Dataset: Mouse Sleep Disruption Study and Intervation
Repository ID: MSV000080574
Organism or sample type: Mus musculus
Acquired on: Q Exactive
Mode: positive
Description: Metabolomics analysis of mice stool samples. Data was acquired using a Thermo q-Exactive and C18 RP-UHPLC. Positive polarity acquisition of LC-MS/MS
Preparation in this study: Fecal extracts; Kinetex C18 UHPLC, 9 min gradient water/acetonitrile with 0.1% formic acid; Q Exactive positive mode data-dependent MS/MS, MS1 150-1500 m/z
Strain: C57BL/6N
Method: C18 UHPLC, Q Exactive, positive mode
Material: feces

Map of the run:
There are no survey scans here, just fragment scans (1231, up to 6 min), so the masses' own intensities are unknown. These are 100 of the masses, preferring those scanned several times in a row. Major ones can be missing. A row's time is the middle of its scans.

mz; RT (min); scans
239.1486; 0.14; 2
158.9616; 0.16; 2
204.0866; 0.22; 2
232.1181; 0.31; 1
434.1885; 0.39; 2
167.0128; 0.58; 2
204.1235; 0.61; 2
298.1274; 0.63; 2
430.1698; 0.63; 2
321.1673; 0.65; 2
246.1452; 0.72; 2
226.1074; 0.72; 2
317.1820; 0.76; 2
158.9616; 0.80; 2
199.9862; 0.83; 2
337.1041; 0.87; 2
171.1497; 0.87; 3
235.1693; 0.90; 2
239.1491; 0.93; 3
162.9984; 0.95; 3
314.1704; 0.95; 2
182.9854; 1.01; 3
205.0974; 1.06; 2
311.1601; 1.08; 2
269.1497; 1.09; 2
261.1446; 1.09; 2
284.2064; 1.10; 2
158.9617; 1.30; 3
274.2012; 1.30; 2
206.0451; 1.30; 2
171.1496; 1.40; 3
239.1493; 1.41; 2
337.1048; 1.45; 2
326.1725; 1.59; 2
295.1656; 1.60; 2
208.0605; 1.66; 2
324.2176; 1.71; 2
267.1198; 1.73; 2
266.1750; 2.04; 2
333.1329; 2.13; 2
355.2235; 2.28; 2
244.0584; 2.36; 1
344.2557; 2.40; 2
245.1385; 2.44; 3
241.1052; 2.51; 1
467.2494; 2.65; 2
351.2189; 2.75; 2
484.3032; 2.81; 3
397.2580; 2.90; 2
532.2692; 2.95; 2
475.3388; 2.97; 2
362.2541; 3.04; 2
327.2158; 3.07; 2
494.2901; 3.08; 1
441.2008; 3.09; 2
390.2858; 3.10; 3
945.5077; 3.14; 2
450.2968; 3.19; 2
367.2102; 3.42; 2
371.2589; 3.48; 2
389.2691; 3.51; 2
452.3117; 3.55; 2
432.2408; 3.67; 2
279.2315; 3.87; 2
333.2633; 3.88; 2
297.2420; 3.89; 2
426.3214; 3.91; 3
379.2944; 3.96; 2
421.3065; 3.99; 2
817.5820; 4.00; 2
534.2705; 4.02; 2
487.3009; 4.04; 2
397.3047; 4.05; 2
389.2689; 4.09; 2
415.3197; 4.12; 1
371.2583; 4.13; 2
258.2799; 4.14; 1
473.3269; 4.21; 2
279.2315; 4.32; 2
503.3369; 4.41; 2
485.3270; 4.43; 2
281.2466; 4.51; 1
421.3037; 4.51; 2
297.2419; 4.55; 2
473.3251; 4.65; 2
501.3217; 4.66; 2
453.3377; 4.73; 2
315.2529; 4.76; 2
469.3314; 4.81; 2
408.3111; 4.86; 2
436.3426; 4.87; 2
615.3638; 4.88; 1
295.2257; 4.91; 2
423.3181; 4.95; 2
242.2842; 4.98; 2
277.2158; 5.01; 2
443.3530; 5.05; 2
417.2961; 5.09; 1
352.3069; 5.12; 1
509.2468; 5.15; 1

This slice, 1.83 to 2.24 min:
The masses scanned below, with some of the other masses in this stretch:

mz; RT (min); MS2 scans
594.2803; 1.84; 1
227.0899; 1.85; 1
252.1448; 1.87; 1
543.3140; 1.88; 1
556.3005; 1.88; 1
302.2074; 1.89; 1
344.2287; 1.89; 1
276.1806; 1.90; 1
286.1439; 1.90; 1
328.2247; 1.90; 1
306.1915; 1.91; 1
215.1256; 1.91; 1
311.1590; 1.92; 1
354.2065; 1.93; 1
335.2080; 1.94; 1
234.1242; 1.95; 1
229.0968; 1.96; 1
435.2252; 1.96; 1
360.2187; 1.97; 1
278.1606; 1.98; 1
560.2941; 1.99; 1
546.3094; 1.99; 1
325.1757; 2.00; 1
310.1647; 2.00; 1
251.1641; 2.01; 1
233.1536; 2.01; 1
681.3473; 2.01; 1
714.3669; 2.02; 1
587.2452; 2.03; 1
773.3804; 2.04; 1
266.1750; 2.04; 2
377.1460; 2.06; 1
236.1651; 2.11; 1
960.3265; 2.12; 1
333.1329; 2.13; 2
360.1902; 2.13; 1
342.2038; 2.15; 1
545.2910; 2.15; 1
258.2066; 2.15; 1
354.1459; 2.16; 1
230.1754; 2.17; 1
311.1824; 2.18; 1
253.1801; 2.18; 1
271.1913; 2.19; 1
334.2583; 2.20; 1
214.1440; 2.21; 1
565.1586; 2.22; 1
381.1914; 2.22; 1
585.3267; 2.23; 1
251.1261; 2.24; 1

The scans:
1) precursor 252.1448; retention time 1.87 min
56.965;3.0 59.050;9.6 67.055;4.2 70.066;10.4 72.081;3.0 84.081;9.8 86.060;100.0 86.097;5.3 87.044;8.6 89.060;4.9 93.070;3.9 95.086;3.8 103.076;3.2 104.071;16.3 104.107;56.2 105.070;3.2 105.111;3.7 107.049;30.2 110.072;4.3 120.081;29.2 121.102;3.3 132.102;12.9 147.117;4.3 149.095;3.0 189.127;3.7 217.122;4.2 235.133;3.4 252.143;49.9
Ion formula probably C10H22NO6+. Another ion of the same compound would help confirm this.
Assigned peaks: 252.143 = C10H22NO6+ precursor; 132.102 = C6H14NO2+; 120.081 = C8H10N+; 107.049 = C7H7O+; 104.107 = C5H14NO+; 104.071 = C4H10NO2+; 89.060 = C4H9O2+; 87.044 = C4H7O2+; 86.097 = C5H12N+; 86.060 = C4H8NO+; 84.081 = C5H10N+; 70.066 = C4H8N+; 67.055 = C5H7+; 59.050 = C3H7O+

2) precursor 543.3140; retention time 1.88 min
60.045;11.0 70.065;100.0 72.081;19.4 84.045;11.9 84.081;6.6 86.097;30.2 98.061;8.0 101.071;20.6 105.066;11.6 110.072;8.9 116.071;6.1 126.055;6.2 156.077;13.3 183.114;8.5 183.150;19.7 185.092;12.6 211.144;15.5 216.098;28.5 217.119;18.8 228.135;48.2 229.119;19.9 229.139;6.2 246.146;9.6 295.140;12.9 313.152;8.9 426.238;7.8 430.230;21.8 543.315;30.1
Likely formula C24H42N6O8 ([M+H]+, ion C24H43N6O8+).
Assigned peaks: 543.315 = C24H43N6O8+ precursor; 430.230 = C18H32N5O7+; 313.152 = C13H21N4O5+; 246.146 = C10H20N3O4+; 228.135 = C10H18N3O3+; 216.098 = C8H14N3O4+; 211.144 = C11H19N2O2+; 185.092 = C8H13N2O3+; 183.150 = C10H19N2O+; 183.114 = C9H15N2O2+; 156.077 = C6H10N3O2+; 126.055 = C6H8NO2+; 116.071 = C5H10NO2+; 110.072 = C5H8N3+; 105.066 = C3H9N2O2+; 101.071 = C4H9N2O+; 98.061 = C5H8NO+; 86.097 = C5H12N+; 84.081 = C5H10N+; 84.045 = C4H6NO+; 72.081 = C4H10N+; 70.065 = C4H8N+; 60.045 = C2H6NO+

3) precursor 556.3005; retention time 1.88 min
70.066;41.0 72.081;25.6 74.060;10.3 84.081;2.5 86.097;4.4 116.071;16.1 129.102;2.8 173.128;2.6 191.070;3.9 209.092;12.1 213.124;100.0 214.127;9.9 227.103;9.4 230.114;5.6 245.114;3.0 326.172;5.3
Likely formula C25H41N5O9 ([M+H]+, ion C25H42N5O9+).
Possible structures for C25H41N5O9 [M+H]+ (probability): CC(=O)NC(C(=O)NC(C(=O)NC(C(=O)N1CCCC1C(=O)N1CCCC1C(=O)O)C(C)C)C(C)O)C(C)O (in silico): 20%; none of these: 80%
Assigned peaks: 326.172 = C15H24N3O5+; 230.114 = C9H16N3O4+; 227.103 = C10H15N2O4+; 213.124 = C10H17N2O3+; 209.092 = C10H13N2O3+; 116.071 = C5H10NO2+; 86.097 = C5H12N+; 74.060 = C3H8NO+; 72.081 = C4H10N+; 70.066 = C4H8N+

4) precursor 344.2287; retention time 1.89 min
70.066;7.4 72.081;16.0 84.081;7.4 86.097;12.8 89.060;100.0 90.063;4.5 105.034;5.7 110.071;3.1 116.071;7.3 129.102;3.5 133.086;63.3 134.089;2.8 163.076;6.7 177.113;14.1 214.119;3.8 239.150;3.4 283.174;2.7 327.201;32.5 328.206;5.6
C14H30O8, seen as [M+NH4]+; assigned to heptaethylene glycol, OCCOCCOCCOCCOCCOCCOCCO.
Possible structures for C14H30O8 [M+NH4]+ (probability): heptaethylene glycol, OCCOCCOCCOCCOCCOCCOCCO: 94%; none of these: 6%
Assigned peaks: 327.201 = C14H31O8+; 177.113 = C8H17O4+ (piece *CCOCCOCCOCCO); 163.076 = C10H11O2+; 133.086 = C6H13O3+ (piece *CCOCCOCCO); 105.034 = C7H5O+; 89.060 = C4H9O2+ (piece *CCOCCO)

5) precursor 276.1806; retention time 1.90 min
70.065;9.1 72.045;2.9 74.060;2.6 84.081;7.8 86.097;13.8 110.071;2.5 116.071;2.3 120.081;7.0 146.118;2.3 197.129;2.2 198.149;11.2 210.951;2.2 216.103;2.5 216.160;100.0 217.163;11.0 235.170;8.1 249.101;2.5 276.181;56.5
Likely formula C13H25NO5 ([M+H]+, ion C13H26NO5+).
Assigned peaks: 276.181 = C13H26NO5+ precursor; 216.160 = C11H22NO3+; 198.149 = C11H20NO2+; 120.081 = C8H10N+; 86.097 = C5H12N+; 84.081 = C5H10N+; 70.065 = C4H8N+

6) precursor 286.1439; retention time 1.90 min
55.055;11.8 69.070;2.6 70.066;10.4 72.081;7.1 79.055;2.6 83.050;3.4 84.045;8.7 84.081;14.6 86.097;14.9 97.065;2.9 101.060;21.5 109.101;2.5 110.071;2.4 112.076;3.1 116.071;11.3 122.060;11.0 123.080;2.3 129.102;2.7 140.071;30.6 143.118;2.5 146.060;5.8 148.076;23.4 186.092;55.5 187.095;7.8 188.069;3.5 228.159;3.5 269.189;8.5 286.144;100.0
The ion is C17H20NO3+.
Assigned peaks: 286.144 = C17H20NO3+ precursor; 186.092 = C12H12NO+; 148.076 = C9H10NO+; 146.060 = C9H8NO+; 140.071 = C7H10NO2+; 123.080 = C8H11O+; 122.060 = C7H8NO+; 116.071 = C5H10NO2+; 112.076 = C6H10NO+; 109.101 = C8H13+; 101.060 = C5H9O2+; 97.065 = C6H9O+; 86.097 = C5H12N+; 84.081 = C5H10N+; 84.045 = C4H6NO+; 83.050 = C5H7O+; 79.055 = C6H7+; 72.081 = C4H10N+; 70.066 = C4H8N+; 69.070 = C5H9+; 55.055 = C4H7+

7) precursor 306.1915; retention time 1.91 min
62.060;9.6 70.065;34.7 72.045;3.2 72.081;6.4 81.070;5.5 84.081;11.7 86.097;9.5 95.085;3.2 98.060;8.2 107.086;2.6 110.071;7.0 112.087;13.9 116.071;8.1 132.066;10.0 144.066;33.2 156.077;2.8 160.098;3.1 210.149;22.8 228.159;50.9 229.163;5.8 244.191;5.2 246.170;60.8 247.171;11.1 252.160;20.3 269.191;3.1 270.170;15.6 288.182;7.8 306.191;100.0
Likely formula C14H27NO6 ([M+H]+, ion C14H28NO6+).
Assigned peaks: 306.191 = C14H28NO6+ precursor; 288.182 = C14H26NO5+; 270.170 = C14H24NO4+; 252.160 = C14H22NO3+; 246.170 = C12H24NO4+; 244.191 = C13H26NO3+; 228.159 = C12H22NO3+; 210.149 = C12H20NO2+; 160.098 = C7H14NO3+; 144.066 = C6H10NO3+; 132.066 = C5H10NO3+; 116.071 = C5H10NO2+; 107.086 = C8H11+; 98.060 = C5H8NO+; 95.085 = C7H11+; 86.097 = C5H12N+; 84.081 = C5H10N+; 81.070 = C6H9+; 72.081 = C4H10N+; 72.045 = C3H6NO+; 70.065 = C4H8N+; 62.060 = C2H8NO+

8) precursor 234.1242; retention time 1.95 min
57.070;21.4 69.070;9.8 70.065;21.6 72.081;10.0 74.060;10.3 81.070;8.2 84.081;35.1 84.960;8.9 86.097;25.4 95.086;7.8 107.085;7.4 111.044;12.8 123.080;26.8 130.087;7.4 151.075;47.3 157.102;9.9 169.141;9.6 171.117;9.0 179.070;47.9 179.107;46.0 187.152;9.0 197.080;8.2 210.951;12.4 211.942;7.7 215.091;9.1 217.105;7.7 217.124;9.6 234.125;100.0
Ion formula probably C12H16N3O2+. The call may need more than this one scan.
Assigned peaks: 234.125 = C12H16N3O2+ precursor; 179.107 = C11H15O2+; 179.070 = C8H9N3O2+•; 151.075 = C9H11O2+; 130.087 = C6H12NO2+; 123.080 = C8H11O+; 111.044 = C6H7O2+; 107.085 = C8H11+; 95.086 = C7H11+; 86.097 = C5H12N+; 84.081 = C5H10N+; 81.070 = C6H9+; 74.060 = C3H8NO+; 72.081 = C4H10N+; 70.065 = C4H8N+; 69.070 = C5H9+; 57.070 = C4H9+

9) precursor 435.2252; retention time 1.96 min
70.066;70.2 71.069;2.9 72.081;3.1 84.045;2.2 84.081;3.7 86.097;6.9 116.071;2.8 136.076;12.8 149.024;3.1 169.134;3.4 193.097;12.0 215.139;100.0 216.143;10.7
Likely formula C21H30N4O6 ([M+H]+, ion C21H31N4O6+).
Possible structures for C21H30N4O6 [M+H]+ (probability): CC(C)C(NC(=O)C1CCCN1C(=O)C(Cc1ccc(O)cc1)NC(=O)CN)C(=O)O (in silico): 21%; none of these: 79%
Assigned peaks: 215.139 = C10H19N2O3+; 193.097 = C10H13N2O2+; 136.076 = C8H10NO+; 86.097 = C5H12N+; 70.066 = C4H8N+

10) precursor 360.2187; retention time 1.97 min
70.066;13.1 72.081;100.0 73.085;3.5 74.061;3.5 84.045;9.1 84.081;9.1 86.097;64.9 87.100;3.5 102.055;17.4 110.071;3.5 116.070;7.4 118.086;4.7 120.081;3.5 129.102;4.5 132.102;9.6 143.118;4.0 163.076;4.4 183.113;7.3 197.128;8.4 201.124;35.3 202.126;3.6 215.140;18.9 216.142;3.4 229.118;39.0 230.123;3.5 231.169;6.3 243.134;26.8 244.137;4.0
Ion formula probably C21H30NO4+. The call may need more than this one scan.
Assigned peaks: 163.076 = C10H11O2+; 132.102 = C6H14NO2+; 118.086 = C5H12NO2+; 116.070 = C5H10NO2+; 102.055 = C4H8NO2+; 86.097 = C5H12N+; 84.081 = C5H10N+; 84.045 = C4H6NO+; 72.081 = C4H10N+; 70.066 = C4H8N+

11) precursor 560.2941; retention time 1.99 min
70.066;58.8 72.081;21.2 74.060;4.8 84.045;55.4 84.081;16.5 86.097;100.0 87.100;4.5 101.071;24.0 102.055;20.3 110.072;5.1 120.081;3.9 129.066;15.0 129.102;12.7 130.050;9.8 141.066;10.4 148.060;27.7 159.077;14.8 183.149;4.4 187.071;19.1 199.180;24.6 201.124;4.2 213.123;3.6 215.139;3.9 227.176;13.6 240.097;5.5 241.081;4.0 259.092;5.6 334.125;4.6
Likely formula C24H41N5O10 ([M+H]+, ion C24H42N5O10+).
Assigned peaks: 334.125 = C12H20N3O8+; 259.092 = C10H15N2O6+; 227.176 = C12H23N2O2+; 201.124 = C9H17N2O3+; 199.180 = C11H23N2O+; 187.071 = C7H11N2O4+; 183.149 = C10H19N2O+; 159.077 = C6H11N2O3+; 148.060 = C5H10NO4+; 141.066 = C6H9N2O2+; 130.050 = C5H8NO3+; 129.102 = C6H13N2O+; 129.066 = C5H9N2O2+; 110.072 = C5H8N3+; 102.055 = C4H8NO2+; 101.071 = C4H9N2O+; 86.097 = C5H12N+; 84.081 = C5H10N+; 84.045 = C4H6NO+; 74.060 = C3H8NO+; 72.081 = C4H10N+; 70.066 = C4H8N+

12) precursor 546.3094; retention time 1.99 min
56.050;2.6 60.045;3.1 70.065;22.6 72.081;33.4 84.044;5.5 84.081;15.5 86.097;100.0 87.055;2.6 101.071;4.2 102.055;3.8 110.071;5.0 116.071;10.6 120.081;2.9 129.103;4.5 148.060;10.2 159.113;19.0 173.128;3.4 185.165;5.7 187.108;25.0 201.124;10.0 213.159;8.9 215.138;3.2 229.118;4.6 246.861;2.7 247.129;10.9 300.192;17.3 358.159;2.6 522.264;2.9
Likely formula C24H43N5O9 ([M+H]+, ion C24H44N5O9+).
Assigned peaks: 300.192 = C14H26N3O4+; 247.129 = C10H19N2O5+; 229.118 = C10H17N2O4+; 213.159 = C11H21N2O2+; 201.124 = C9H17N2O3+; 187.108 = C8H15N2O3+; 185.165 = C10H21N2O+; 159.113 = C7H15N2O2+; 148.060 = C5H10NO4+; 129.103 = C6H13N2O+; 116.071 = C5H10NO2+; 110.071 = C5H8N3+; 101.071 = C4H9N2O+; 86.097 = C5H12N+; 84.081 = C5H10N+; 84.044 = C4H6NO+; 72.081 = C4H10N+; 70.065 = C4H8N+

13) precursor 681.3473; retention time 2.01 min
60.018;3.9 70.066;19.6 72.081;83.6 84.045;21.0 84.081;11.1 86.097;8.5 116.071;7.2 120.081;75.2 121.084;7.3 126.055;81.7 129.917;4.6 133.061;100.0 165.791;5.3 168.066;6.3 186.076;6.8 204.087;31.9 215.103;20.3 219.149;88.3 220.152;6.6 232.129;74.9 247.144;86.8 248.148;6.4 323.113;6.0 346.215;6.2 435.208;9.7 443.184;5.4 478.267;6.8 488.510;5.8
Likely formula C31H48N6O11 ([M+H]+, ion C31H49N6O11+).
Possible structures for C31H48N6O11 [M+H]+ (probability): CC(=O)NC1C(NC(=O)CC(NC(=O)C(NC(=O)C(NC(=O)C(N)Cc2ccccc2)C(C)C)C(C)C)C(=O)O)OC(CO)C(O)C1O (in silico): 22%; none of these: 78%
Assigned peaks: 478.267 = C23H36N5O6+; 247.144 = C14H19N2O2+; 232.129 = C9H18N3O4+; 219.149 = C13H19N2O+; 215.103 = C9H15N2O4+; 204.087 = C8H14NO5+; 186.076 = C8H12NO4+; 168.066 = C8H10NO3+; 133.061 = C4H9N2O3+; 126.055 = C6H8NO2+; 120.081 = C8H10N+; 116.071 = C5H10NO2+; 86.097 = C5H12N+; 84.081 = C5H10N+; 84.045 = C4H6NO+; 72.081 = C4H10N+; 70.066 = C4H8N+

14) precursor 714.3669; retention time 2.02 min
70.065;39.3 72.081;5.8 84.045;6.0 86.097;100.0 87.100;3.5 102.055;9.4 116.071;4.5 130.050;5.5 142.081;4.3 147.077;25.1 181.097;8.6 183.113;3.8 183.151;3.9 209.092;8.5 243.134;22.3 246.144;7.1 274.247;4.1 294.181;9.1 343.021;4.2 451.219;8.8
Likely formula C31H51N7O12 ([M+H]+, ion C31H52N7O12+). Class: Polypeptides.
Assigned peaks: 294.181 = C15H24N3O3+; 246.144 = C10H20N3O4+; 243.134 = C11H19N2O4+; 209.092 = C10H13N2O3+; 181.097 = C9H13N2O2+; 147.077 = C5H11N2O3+; 130.050 = C5H8NO3+; 116.071 = C5H10NO2+; 102.055 = C4H8NO2+; 86.097 = C5H12N+; 84.045 = C4H6NO+; 72.081 = C4H10N+; 70.065 = C4H8N+

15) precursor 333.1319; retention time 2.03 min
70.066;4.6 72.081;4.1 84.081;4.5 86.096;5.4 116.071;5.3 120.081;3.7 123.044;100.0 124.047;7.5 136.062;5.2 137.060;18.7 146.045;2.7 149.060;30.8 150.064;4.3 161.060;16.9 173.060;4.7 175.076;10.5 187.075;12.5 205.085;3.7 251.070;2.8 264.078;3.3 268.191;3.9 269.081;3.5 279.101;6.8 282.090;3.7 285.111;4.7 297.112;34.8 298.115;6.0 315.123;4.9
The ion is C18H21O6+.
Assigned peaks: 315.123 = C18H19O5+; 297.112 = C18H17O4+; 285.111 = C17H17O4+; 279.101 = C18H15O3+; 187.075 = C12H11O2+; 175.076 = C11H11O2+; 173.060 = C11H9O2+; 161.060 = C10H9O2+; 149.060 = C9H9O2+; 137.060 = C8H9O2+; 123.044 = C7H7O2+

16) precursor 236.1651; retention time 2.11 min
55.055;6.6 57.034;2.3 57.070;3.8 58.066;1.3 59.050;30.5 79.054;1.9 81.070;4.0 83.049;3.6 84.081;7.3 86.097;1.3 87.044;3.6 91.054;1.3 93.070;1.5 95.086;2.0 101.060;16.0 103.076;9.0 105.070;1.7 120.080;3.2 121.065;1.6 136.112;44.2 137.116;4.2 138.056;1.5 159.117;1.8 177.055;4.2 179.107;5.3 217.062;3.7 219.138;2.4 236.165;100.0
The ion is C14H22NO2+.
Assigned peaks: 236.165 = C14H22NO2+ precursor; 219.138 = C14H19O2+; 179.107 = C11H15O2+; 159.117 = C12H15+; 136.112 = C9H14N+; 120.080 = C8H10N+; 103.076 = C5H11O2+; 101.060 = C5H9O2+; 95.086 = C7H11+; 87.044 = C4H7O2+; 84.081 = C5H10N+; 83.049 = C5H7O+; 81.070 = C6H9+; 79.054 = C6H7+; 59.050 = C3H7O+; 57.070 = C4H9+; 57.034 = C3H5O+; 55.055 = C4H7+

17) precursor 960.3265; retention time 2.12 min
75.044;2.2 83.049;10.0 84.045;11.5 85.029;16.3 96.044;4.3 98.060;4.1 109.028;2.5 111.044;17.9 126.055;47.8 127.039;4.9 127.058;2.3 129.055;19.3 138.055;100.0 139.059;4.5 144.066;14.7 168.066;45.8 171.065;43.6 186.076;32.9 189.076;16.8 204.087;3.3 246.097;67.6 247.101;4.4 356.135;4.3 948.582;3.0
Fragments with one fitting formula: 144.066 C6H10NO3+, 85.029 C4H5O2+, 84.045 C4H6NO+, 83.049 C5H7O+. Formula: undetermined. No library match.

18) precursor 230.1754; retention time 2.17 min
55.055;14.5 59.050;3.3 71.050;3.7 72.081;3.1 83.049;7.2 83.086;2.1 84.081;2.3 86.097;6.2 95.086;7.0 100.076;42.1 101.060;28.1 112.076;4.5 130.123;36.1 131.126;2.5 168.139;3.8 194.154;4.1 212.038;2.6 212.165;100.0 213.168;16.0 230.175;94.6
The ion is C12H24NO3+.
Assigned peaks: 230.175 = C12H24NO3+ precursor; 212.165 = C12H22NO2+; 194.154 = C12H20NO+; 130.123 = C7H16NO+; 112.076 = C6H10NO+; 101.060 = C5H9O2+; 100.076 = C5H10NO+; 95.086 = C7H11+; 86.097 = C5H12N+; 83.049 = C5H7O+; 55.055 = C4H7+

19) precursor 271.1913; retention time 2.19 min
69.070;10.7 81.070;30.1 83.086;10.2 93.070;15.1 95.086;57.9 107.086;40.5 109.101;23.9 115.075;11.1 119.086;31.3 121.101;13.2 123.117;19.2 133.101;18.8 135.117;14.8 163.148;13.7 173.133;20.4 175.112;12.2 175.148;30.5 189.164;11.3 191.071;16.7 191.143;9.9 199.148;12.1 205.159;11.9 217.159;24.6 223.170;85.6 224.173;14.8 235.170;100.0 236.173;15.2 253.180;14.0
Likely formula C15H26O4 ([M+H]+, ion C15H27O4+).
Possible structures for C15H26O4 [M+H]+ (probability): CC1CCC2C(C)(C)CC(C)(CO)C2(O)C1C(=O)O: 5%; CC1(CO)C(O)CCC2(C)C1CCCC21OCCO1: 5%; none of these: 90%
Assigned peaks: 253.180 = C15H25O3+; 235.170 = C15H23O2+; 223.170 = C14H23O2+; 217.159 = C15H21O+; 205.159 = C14H21O+; 199.148 = C15H19+; 191.143 = C13H19O+; 189.164 = C14H21+; 175.148 = C13H19+; 175.112 = C12H15O+; 173.133 = C13H17+; 163.148 = C12H19+; 135.117 = C10H15+; 133.101 = C10H13+; 123.117 = C9H15+; 121.101 = C9H13+; 119.086 = C9H11+; 115.075 = C6H11O2+; 109.101 = C8H13+; 107.086 = C8H11+; 95.086 = C7H11+; 93.070 = C7H9+; 83.086 = C6H11+; 81.070 = C6H9+; 69.070 = C5H9+

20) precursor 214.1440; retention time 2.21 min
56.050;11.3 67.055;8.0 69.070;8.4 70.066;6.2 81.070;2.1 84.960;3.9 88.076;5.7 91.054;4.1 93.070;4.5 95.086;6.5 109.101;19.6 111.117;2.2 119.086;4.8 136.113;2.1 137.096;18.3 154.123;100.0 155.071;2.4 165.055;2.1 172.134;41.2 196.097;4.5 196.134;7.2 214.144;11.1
The ion is C11H20NO3+.
Assigned peaks: 214.144 = C11H20NO3+ precursor; 196.134 = C11H18NO2+; 172.134 = C9H18NO2+; 154.123 = C9H16NO+; 137.096 = C9H13O+; 119.086 = C9H11+; 109.101 = C8H13+; 95.086 = C7H11+; 93.070 = C7H9+; 91.054 = C7H7+; 88.076 = C4H10NO+; 70.066 = C4H8N+; 69.070 = C5H9+; 67.055 = C5H7+; 56.050 = C3H6N+

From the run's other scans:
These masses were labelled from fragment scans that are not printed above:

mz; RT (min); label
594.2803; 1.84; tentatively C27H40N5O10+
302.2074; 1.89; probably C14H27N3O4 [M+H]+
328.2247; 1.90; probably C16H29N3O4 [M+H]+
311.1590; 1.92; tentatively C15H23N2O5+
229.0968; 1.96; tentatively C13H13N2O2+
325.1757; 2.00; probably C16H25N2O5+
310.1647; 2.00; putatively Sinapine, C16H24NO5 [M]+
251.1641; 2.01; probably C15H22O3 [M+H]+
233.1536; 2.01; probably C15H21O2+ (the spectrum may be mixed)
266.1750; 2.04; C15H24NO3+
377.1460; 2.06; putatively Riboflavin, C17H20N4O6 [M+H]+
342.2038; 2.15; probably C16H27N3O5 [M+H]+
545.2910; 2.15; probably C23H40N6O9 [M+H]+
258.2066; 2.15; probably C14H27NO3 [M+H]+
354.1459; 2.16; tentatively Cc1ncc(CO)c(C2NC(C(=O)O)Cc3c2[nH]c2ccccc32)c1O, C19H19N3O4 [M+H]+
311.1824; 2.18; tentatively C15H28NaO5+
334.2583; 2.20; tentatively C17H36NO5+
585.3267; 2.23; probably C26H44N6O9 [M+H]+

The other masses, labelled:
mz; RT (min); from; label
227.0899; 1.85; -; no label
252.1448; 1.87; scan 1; tentatively C10H22NO6+
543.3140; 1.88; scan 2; probably C24H42N6O8 [M+H]+
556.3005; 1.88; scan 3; probably C25H41N5O9 [M+H]+
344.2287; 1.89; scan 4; heptaethylene glycol, C14H30O8 [M+NH4]+, usually a lab contaminant
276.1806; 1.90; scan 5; probably C13H25NO5 [M+H]+
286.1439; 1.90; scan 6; C17H20NO3+
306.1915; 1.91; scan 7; probably C14H27NO6 [M+H]+
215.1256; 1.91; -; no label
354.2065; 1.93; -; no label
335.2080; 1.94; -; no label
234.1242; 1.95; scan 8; tentatively C12H16N3O2+
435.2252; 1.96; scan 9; probably C21H30N4O6 [M+H]+
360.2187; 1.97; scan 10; tentatively C21H30NO4+
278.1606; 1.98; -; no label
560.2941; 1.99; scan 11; probably C24H41N5O10 [M+H]+
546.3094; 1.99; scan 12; probably C24H43N5O9 [M+H]+
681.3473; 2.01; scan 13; probably C31H48N6O11 [M+H]+
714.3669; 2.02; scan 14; probably C31H51N7O12 [M+H]+
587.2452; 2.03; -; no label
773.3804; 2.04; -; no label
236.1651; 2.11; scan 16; C14H22NO2+
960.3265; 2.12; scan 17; no label
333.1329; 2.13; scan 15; C18H21O6+
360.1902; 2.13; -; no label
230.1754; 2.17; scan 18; C12H24NO3+
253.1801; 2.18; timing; probably [M+H-H2O]+ of the molecule that gives 271.1913 (C15H26O4)
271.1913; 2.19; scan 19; probably C15H26O4 [M+H]+
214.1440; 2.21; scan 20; C11H20NO3+
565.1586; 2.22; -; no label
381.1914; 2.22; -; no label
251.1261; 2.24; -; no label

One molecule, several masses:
- At 2.19 min, 2 masses probably come from one molecule, C15H26O4: 271.1913 [M+H]+ and 253.1801 [M+H-H2O]+.